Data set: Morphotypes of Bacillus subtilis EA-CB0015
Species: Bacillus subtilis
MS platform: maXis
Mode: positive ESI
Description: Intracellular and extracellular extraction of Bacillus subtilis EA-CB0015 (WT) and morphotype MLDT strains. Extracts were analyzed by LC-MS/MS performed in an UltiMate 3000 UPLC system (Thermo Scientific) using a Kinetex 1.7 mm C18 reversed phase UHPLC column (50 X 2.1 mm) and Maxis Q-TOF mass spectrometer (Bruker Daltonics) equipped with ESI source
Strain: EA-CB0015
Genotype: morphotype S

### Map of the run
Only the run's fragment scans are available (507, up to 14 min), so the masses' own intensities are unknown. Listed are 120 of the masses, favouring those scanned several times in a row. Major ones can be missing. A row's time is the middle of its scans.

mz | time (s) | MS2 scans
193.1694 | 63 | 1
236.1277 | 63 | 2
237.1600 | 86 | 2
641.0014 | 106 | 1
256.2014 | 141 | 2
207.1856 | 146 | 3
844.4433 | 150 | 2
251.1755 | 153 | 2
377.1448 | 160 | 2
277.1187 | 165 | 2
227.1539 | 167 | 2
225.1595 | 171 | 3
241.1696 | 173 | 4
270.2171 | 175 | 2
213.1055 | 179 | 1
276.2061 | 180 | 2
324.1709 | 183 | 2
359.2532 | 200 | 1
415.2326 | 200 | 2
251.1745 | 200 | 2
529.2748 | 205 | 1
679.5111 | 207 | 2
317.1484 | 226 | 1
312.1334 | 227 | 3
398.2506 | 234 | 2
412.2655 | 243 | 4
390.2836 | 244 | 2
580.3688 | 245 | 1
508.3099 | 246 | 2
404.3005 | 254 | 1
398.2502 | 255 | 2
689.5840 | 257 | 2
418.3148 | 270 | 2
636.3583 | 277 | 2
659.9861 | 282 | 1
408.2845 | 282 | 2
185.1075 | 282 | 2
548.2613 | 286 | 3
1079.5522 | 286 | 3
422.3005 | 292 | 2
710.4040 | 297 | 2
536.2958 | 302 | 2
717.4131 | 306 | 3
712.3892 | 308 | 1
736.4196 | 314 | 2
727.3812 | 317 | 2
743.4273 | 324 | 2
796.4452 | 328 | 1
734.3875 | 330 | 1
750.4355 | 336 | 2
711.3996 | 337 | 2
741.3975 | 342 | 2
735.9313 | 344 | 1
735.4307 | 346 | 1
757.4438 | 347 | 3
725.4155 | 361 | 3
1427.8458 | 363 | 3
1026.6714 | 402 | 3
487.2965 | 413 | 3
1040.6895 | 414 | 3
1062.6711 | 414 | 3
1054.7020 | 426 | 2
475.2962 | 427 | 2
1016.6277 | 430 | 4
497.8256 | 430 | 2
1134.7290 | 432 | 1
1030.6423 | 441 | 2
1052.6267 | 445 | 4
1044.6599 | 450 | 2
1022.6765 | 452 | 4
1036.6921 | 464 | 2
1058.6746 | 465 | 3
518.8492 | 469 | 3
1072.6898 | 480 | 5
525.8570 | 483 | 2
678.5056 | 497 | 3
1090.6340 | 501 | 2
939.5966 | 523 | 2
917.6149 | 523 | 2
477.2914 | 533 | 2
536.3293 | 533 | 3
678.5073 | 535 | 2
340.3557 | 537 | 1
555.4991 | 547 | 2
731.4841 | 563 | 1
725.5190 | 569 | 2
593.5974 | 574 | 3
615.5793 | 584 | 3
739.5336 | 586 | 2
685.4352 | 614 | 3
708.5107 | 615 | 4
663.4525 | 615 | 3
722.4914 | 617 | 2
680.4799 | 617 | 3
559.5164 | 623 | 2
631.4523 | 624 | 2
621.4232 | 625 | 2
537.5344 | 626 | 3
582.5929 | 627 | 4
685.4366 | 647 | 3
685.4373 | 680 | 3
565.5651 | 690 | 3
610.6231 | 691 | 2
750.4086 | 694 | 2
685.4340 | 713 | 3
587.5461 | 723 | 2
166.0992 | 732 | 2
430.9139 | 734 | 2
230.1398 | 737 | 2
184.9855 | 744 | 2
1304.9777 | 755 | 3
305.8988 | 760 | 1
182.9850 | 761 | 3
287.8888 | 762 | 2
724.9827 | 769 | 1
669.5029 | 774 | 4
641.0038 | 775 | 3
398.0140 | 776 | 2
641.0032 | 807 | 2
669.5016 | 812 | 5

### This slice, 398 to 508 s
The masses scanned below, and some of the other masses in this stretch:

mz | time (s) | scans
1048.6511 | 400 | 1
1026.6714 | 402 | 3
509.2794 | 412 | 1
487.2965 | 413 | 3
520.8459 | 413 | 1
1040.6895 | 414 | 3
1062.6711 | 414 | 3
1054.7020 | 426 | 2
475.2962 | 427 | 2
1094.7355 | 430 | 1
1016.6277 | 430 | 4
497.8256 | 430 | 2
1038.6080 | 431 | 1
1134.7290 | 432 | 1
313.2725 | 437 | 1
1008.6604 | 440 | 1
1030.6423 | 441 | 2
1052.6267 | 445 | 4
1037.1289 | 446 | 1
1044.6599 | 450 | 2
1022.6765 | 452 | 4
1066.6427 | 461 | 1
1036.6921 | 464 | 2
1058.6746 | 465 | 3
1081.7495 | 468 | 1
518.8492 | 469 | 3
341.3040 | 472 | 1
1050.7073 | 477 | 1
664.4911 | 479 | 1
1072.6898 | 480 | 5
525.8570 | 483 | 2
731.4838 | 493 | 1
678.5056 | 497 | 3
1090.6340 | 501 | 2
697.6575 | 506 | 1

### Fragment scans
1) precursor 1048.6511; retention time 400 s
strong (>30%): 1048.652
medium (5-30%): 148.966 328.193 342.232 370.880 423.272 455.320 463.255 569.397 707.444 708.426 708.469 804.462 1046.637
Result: Ion formula C51H91N7NaO14+; adduct and structure open. Another ion of the same compound would help confirm this. Confidence 0.97.
Annotated peaks:
  m/z 342.232 C19H28N5O+
  m/z 1048.652 C51H91N7NaO14+ (precursor)

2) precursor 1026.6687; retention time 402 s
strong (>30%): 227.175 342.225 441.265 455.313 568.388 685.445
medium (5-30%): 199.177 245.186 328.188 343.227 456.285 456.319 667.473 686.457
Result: Tentatively CC(C)CCCCCCCC(O)CC(=O)NC(CCC(=O)O)C(=O)NC(CC(C)C)C(=O)NC(CC(C)C)C(=O)NC(C(=O)NC(CC(=O)O)C(=O)NC(CC(C)C)C(=O)NC(CC(C)C)C(=O)O)C(C)C or a related isomer (C51H91N7O14, [M+H]+). Confidence 0.51.
Annotated peaks:
  m/z 227.175 C12H23N2O2+
  m/z 245.186 C12H25N2O3+
Possible structures for C51H91N7O14 [M+H]+ (probability):
  CC(C)CCCCCCCC(O)CC(=O)NC(CCC(=O)O)C(=O)NC(CC(C)C)C(=O)NC(CC(C)C)C(=O)NC(C(=O)NC(CC(=O)O)C(=O)NC(CC(C)C)C(=O)NC(CC(C)C)C(=O)O)C(C)C: 0.31
  other: 0.69

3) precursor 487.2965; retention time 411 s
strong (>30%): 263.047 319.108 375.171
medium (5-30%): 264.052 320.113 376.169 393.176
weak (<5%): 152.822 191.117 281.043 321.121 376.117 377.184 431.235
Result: [M+H]+ of C29H43O4P; best candidate, uncertain: CC(C)(C)c1cc2c(c(C(C)(C)C)c1)OP(=O)(O)Oc1c(cc(C(C)(C)C)cc1C(C)(C)C)C2. Confidence 0.57.
Annotated peaks:
  m/z 263.047 C13H12O4P+
  m/z 319.108 C17H20O4P+
  m/z 375.171 C21H28O4P+
  m/z 431.235 C25H36O4P+ (C4H8 lost)
Possible structures for C29H43O4P [M+H]+ (probability):
  CC(C)(C)c1cc2c(c(C(C)(C)C)c1)OP(=O)(O)Oc1c(cc(C(C)(C)C)cc1C(C)(C)C)C2: 0.57
  other: 0.43

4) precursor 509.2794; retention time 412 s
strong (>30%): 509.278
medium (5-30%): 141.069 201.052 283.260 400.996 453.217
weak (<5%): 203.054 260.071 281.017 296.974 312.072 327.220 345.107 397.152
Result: Elutes with scan 3, and the two masses fit one molecule, C29H43O4P, as [M+H]+ there and [M+Na]+ here. So this ion is probably C29H43NaO4P+.

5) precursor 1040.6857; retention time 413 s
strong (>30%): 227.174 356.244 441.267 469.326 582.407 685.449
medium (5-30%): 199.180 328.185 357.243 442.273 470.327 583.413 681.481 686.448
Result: Tentatively CC(C)CCCCCCCCC(O)CC(=O)NC(CCC(=O)O)C(=O)NC(CC(C)C)C(=O)NC(CC(C)C)C(=O)NC(C(=O)NC(CC(=O)O)C(=O)NC(CC(C)C)C(=O)NC(CC(C)C)C(=O)O)C(C)C or a related isomer (C52H93N7O14, [M+H]+). Confidence 0.51.
Annotated peaks:
  m/z 199.180 C11H23N2O+
Possible structures for C52H93N7O14 [M+H]+ (probability):
  CC(C)CCCCCCCCC(O)CC(=O)NC(CCC(=O)O)C(=O)NC(CC(C)C)C(=O)NC(CC(C)C)C(=O)NC(C(=O)NC(CC(=O)O)C(=O)NC(CC(C)C)C(=O)NC(CC(C)C)C(=O)O)C(C)C: 0.10
  Gageostatin A, CCC(C)CCCCCCCC(O)CC(=O)NC(CCC(=O)O)C(=O)NC(CC(C)C)C(=O)NC(CC(C)C)C(=O)NC(C(=O)NC(CC(=O)O)C(=O)NC(CC(C)C)C(=O)NC(CC(C)C)C(=O)O)C(C)C: 0.08
  CCCCCCCCCCCC(O)CC(=O)NC(CCC(=O)O)C(=O)NC(CC(C)C)C(=O)NC(CC(C)C)C(=O)NC(C(=O)NC(CC(=O)O)C(=O)NC(CC(C)C)C(=O)NC(CC(C)C)C(=O)O)C(C)C: 0.07
  other: 0.75

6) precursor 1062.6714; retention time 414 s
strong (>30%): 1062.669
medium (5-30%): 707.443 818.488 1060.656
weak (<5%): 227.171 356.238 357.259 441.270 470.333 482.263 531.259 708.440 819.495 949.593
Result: Comes out with scan 5, and the two masses fit one molecule, C52H93N7O14, as [M+H]+ there and [M+Na]+ here. The ion is then C52H93N7NaO14+.

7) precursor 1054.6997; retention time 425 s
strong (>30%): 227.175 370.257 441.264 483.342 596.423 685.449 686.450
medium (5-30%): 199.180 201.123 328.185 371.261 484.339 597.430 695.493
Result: Ion C53H96N7O14+, likely [M+H]+ of C53H95N7O14; structure open. Confidence 0.98.
Annotated peaks:
  m/z 199.180 C11H23N2O+
  m/z 201.123 C9H17N2O3+
Possible structures for C53H95N7O14 [M+H]+ (probability):
  Gageostatin B, CCC(C)CC(C)CCCCCC(O)CC(=O)NC(CCC(=O)O)C(=O)NC(CC(C)C)C(=O)NC(CC(C)C)C(=O)NC(C(=O)NC(CC(=O)O)C(=O)NC(CC(C)C)C(=O)NC(CC(C)C)C(=O)O)C(C)C: 0.10
  CCC(C)CCCCCCCCC(O)CC(=O)NC(CCC(=O)O)C(=O)NC(CC(C)C)C(=O)NC(CC(C)C)C(=O)NC(C(=O)NC(CC(=O)O)C(=O)NC(CC(C)C)C(=O)NC(CC(C)C)C(=O)O)C(C)C: 0.09
  CC(C)CCCCCCCCCC(O)CC(=O)NC(CCC(=O)O)C(=O)NC(CC(C)C)C(=O)NC(CC(C)C)C(=O)NC(C(=O)NC(CC(=O)O)C(=O)NC(CC(C)C)C(=O)NC(CC(C)C)C(=O)O)C(C)C: 0.08
  other: 0.73

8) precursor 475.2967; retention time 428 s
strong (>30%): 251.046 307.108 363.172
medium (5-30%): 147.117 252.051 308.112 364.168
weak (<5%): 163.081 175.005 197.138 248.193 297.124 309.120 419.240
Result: Ion C28H44O4P+, likely [M+H]+ of C28H43O4P; structure open. Confidence 0.88.
Annotated peaks:
  m/z 147.117 C11H15+
  m/z 251.046 C12H12O4P+
  m/z 307.108 C16H20O4P+
  m/z 363.172 C20H28O4P+

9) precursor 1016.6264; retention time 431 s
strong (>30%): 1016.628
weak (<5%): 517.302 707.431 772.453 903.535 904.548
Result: Tentatively Lipopeptide NO, CC(C)CCCCCCC1CC(=O)NC(CCC(=O)O)C(=O)NC(CC(C)C)C(=O)NC(CC(C)C)C(=O)NC(C(C)C)C(=O)NC(CC(=O)O)C(=O)NC(CC(C)C)C(=O)NC(CC(C)C)C(=O)O1 or a related isomer (C50H87N7O13, [M+Na]+). Confidence 0.52. Likely class: Peptidomimetics. Another ion of the same compound would help confirm this.

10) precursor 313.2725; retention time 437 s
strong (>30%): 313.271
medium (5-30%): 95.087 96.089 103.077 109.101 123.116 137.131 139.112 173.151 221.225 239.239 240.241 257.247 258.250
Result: Ranked ion formulas (unconfirmed): C19H37O3+ 0.61. Under C19H37O3+: peaks explained: 257.247 C16H33O2+, 239.239 C16H31O+, 139.112 C9H15O+, 109.101 C8H13+, 103.077 C5H11O2+, 95.087 C7H11+. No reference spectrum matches.

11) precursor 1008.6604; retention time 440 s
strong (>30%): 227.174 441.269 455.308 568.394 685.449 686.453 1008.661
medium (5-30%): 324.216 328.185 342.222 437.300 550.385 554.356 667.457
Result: [M+H]+ of C51H89N7O13: Surfactin A, CC(C)CCCCCCCC1CC(=O)NC(CCC(=O)O)C(=O)NC(CC(C)C)C(=O)NC(CC(C)C)C(=O)NC(C(C)C)C(=O)NC(CC(=O)O)C(=O)NC(CC(C)C)C(=O)NC(CC(C)C)C(=O)O1, or an isomer much like it. Confidence 0.90.
Possible structures for C51H89N7O13 [M+H]+ (probability):
  Surfactin A, CC(C)CCCCCCCC1CC(=O)NC(CCC(=O)O)C(=O)NC(CC(C)C)C(=O)NC(CC(C)C)C(=O)NC(C(C)C)C(=O)NC(CC(=O)O)C(=O)NC(CC(C)C)C(=O)NC(CC(C)C)C(=O)O1: 0.14
  CCC(C)CCCCCCC1CC(=O)NC(CCC(=O)O)C(=O)NC(CC(C)C)C(=O)NC(CC(C)C)C(=O)NC(C(C)C)C(=O)NC(CC(=O)O)C(=O)NC(CC(C)C)C(=O)NC(CC(C)C)C(=O)O1: 0.07
  CCC(C)C1NC(=O)C(CC(C)C)NC(=O)C(CC(=O)O)NC(=O)C(C(C)C)NC(=O)C(CC(C)C)NC(=O)C(CC(C)C)NC(=O)C(CCC(=O)O)NC(=O)CC(CCCCCCCC(C)C)OC1=O: 0.05
  other: 0.74

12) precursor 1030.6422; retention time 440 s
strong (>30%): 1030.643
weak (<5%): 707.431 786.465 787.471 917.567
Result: Comes out with scan 11, and together they fit one molecule, C51H89N7O13, as [M+H]+ there and [M+Na]+ here. Likely Surfactin A, CC(C)CCCCCCCC1CC(=O)NC(CCC(=O)O)C(=O)NC(CC(C)C)C(=O)NC(CC(C)C)C(=O)NC(C(C)C)C(=O)NC(CC(=O)O)C(=O)NC(CC(C)C)C(=O)NC(CC(C)C)C(=O)O1 or a close isomer (C51H89N7O13, [M+Na]+). A better scan would help confirm this. Confidence 0.77.
Possible structures for C51H89N7O13 [M+Na]+ (probability):
  Surfactin A, CC(C)CCCCCCCC1CC(=O)NC(CCC(=O)O)C(=O)NC(CC(C)C)C(=O)NC(CC(C)C)C(=O)NC(C(C)C)C(=O)NC(CC(=O)O)C(=O)NC(CC(C)C)C(=O)NC(CC(C)C)C(=O)O1: 0.31
  CCC(C)CCCCCCC1CC(=O)NC(CCC(=O)O)C(=O)NC(CC(C)C)C(=O)NC(CC(C)C)C(=O)NC(C(C)C)C(=O)NC(CC(=O)O)C(=O)NC(CC(C)C)C(=O)NC(CC(C)C)C(=O)O1: 0.07
  Gageostatin C, CCC(C)CC(C)CCCC=CC(=O)NC(CCC(=O)O)C(=O)NC(CC(C)C)C(=O)NC(CC(C)C)C(=O)NC(C(=O)NC(CC(=O)O)C(=O)NC(CC(C)C)C(=O)NC(CC(C)C)C(=O)O)C(C)C: 0.03
  other: 0.59

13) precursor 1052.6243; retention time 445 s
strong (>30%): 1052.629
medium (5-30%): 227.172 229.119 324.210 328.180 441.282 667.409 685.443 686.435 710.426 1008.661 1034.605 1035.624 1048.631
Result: No formula scored well. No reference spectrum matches.

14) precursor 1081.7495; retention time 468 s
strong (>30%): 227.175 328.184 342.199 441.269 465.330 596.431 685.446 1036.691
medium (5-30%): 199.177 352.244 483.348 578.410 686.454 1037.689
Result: Ion formula probably C55H101N8O13+. Confidence 0.69.
Annotated peaks:
  m/z 1036.691 C53H94N7O13+ (C2H7N lost)
  m/z 1037.689 C52H93N8O13+ (C3H8 lost)

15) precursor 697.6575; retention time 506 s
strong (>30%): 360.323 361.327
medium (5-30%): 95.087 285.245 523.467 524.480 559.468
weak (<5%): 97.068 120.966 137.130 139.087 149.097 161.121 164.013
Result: Ion formula C44H86N2NaO2+; adduct and structure open. Another ion of the same compound would help confirm this. Confidence 0.94.
Annotated peaks:
  m/z 360.323 C22H43NNaO+
  m/z 524.480 C34H63NNaO+

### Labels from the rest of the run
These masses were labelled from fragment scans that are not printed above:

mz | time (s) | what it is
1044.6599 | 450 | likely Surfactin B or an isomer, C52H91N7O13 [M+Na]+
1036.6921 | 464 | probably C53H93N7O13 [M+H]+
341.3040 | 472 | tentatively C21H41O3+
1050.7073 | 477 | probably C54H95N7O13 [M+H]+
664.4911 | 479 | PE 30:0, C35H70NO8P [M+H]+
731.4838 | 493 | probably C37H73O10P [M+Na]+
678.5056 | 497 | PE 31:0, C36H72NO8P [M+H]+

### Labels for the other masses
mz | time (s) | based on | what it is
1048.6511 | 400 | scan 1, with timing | probably [M+Na]+ of the molecule that gives 1026.6714 (C51H91N7O14)
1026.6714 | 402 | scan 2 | tentatively CC(C)CCCCCCCC(O)CC(=O)NC(CCC(=O)O)C(=O)NC(CC(C)C)C(=O)NC(CC(C)C)C(=O)NC(C(=O)NC(CC(=O)O)C(=O)NC(CC(C)C)C(=O)NC(CC(C)C)C(=O)O)C(C)C or an isomer, C51H91N7O14 [M+H]+
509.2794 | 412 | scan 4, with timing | probably [M+Na]+ of the molecule that gives 487.2965 (C29H43O4P), usually a lab contaminant
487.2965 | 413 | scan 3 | tentatively CC(C)(C)c1cc2c(c(C(C)(C)C)c1)OP(=O)(O)Oc1c(cc(C(C)(C)C)cc1C(C)(C)C)C2, C29H43O4P [M+H]+, usually a lab contaminant
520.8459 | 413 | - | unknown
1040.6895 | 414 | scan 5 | tentatively CC(C)CCCCCCCCC(O)CC(=O)NC(CCC(=O)O)C(=O)NC(CC(C)C)C(=O)NC(CC(C)C)C(=O)NC(C(=O)NC(CC(=O)O)C(=O)NC(CC(C)C)C(=O)NC(CC(C)C)C(=O)O)C(C)C or an isomer, C52H93N7O14 [M+H]+
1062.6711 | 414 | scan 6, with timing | probably [M+Na]+ of the molecule that gives 1040.6895 (C52H93N7O14)
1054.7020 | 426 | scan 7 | probably C53H95N7O14 [M+H]+
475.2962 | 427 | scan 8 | probably C28H43O4P [M+H]+
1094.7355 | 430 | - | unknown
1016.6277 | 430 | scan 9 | tentatively Lipopeptide NO or an isomer, C50H87N7O13 [M+Na]+
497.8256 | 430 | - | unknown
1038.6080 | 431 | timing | probably [M+2Na-H]+ of the molecule that gives 1016.6277 (tentatively Lipopeptide NO or an isomer)
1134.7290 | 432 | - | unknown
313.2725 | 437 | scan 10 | unknown
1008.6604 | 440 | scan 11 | Surfactin A or an isomer, C51H89N7O13 [M+H]+
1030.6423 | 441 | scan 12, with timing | probably [M+Na]+ of the molecule that gives 1008.6604 (Surfactin A or an isomer)
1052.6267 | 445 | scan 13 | unknown
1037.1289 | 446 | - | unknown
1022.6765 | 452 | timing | probably [M+H]+ of the molecule that gives 1044.6599 (likely Surfactin B or an isomer)
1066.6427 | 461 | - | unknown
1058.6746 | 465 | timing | probably [M+Na]+ of the molecule that gives 1036.6921 (C53H93N7O13)
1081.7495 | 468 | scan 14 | tentatively C55H101N8O13+
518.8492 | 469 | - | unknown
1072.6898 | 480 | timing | probably [M+Na]+ of the molecule that gives 1050.7073 (C54H95N7O13)
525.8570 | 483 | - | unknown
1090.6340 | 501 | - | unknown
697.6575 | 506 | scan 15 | probably C44H86N2NaO2+

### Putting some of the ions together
- At 402 s, 2 masses probably come from one molecule, tentatively CC(C)CCCCCCCC(O)CC(=O)NC(CCC(=O)O)C(=O)NC(CC(C)C)C(=O)NC(CC(C)C)C(=O)NC(C(=O)NC(CC(=O)O)C(=O)NC(CC(C)C)C(=O)NC(CC(C)C)C(=O)O)C(C)C or an isomer (C51H91N7O14): 1026.6714 [M+H]+ and 1048.6511 [M+Na]+.
- At 413 s, 2 masses probably come from one molecule, tentatively CC(C)(C)c1cc2c(c(C(C)(C)C)c1)OP(=O)(O)Oc1c(cc(C(C)(C)C)cc1C(C)(C)C)C2 (C29H43O4P), usually a lab contaminant: 487.2965 [M+H]+ and 509.2794 [M+Na]+.
- At 414 s, 2 masses probably come from one molecule, tentatively CC(C)CCCCCCCCC(O)CC(=O)NC(CCC(=O)O)C(=O)NC(CC(C)C)C(=O)NC(CC(C)C)C(=O)NC(C(=O)NC(CC(=O)O)C(=O)NC(CC(C)C)C(=O)NC(CC(C)C)C(=O)O)C(C)C or an isomer (C52H93N7O14): 1040.6895 [M+H]+ and 1062.6711 [M+Na]+.
- At 430 s, 2 masses probably come from one molecule, tentatively Lipopeptide NO or an isomer (C50H87N7O13): 1016.6277 [M+Na]+ and 1038.6080 [M+2Na-H]+.
- At 440 s, 2 masses probably come from one molecule, Surfactin A or an isomer (C51H89N7O13): 1008.6604 [M+H]+ and 1030.6423 [M+Na]+.
- At 450 s, 2 masses probably come from one molecule, likely Surfactin B or an isomer (C52H91N7O13): 1044.6599 [M+Na]+ and 1022.6765 [M+H]+.
- At 464 s, 2 masses probably come from one molecule, C53H93N7O13: 1036.6921 [M+H]+ and 1058.6746 [M+Na]+.
- At 477 s, 2 masses probably come from one molecule, C54H95N7O13: 1050.7073 [M+H]+ and 1072.6898 [M+Na]+.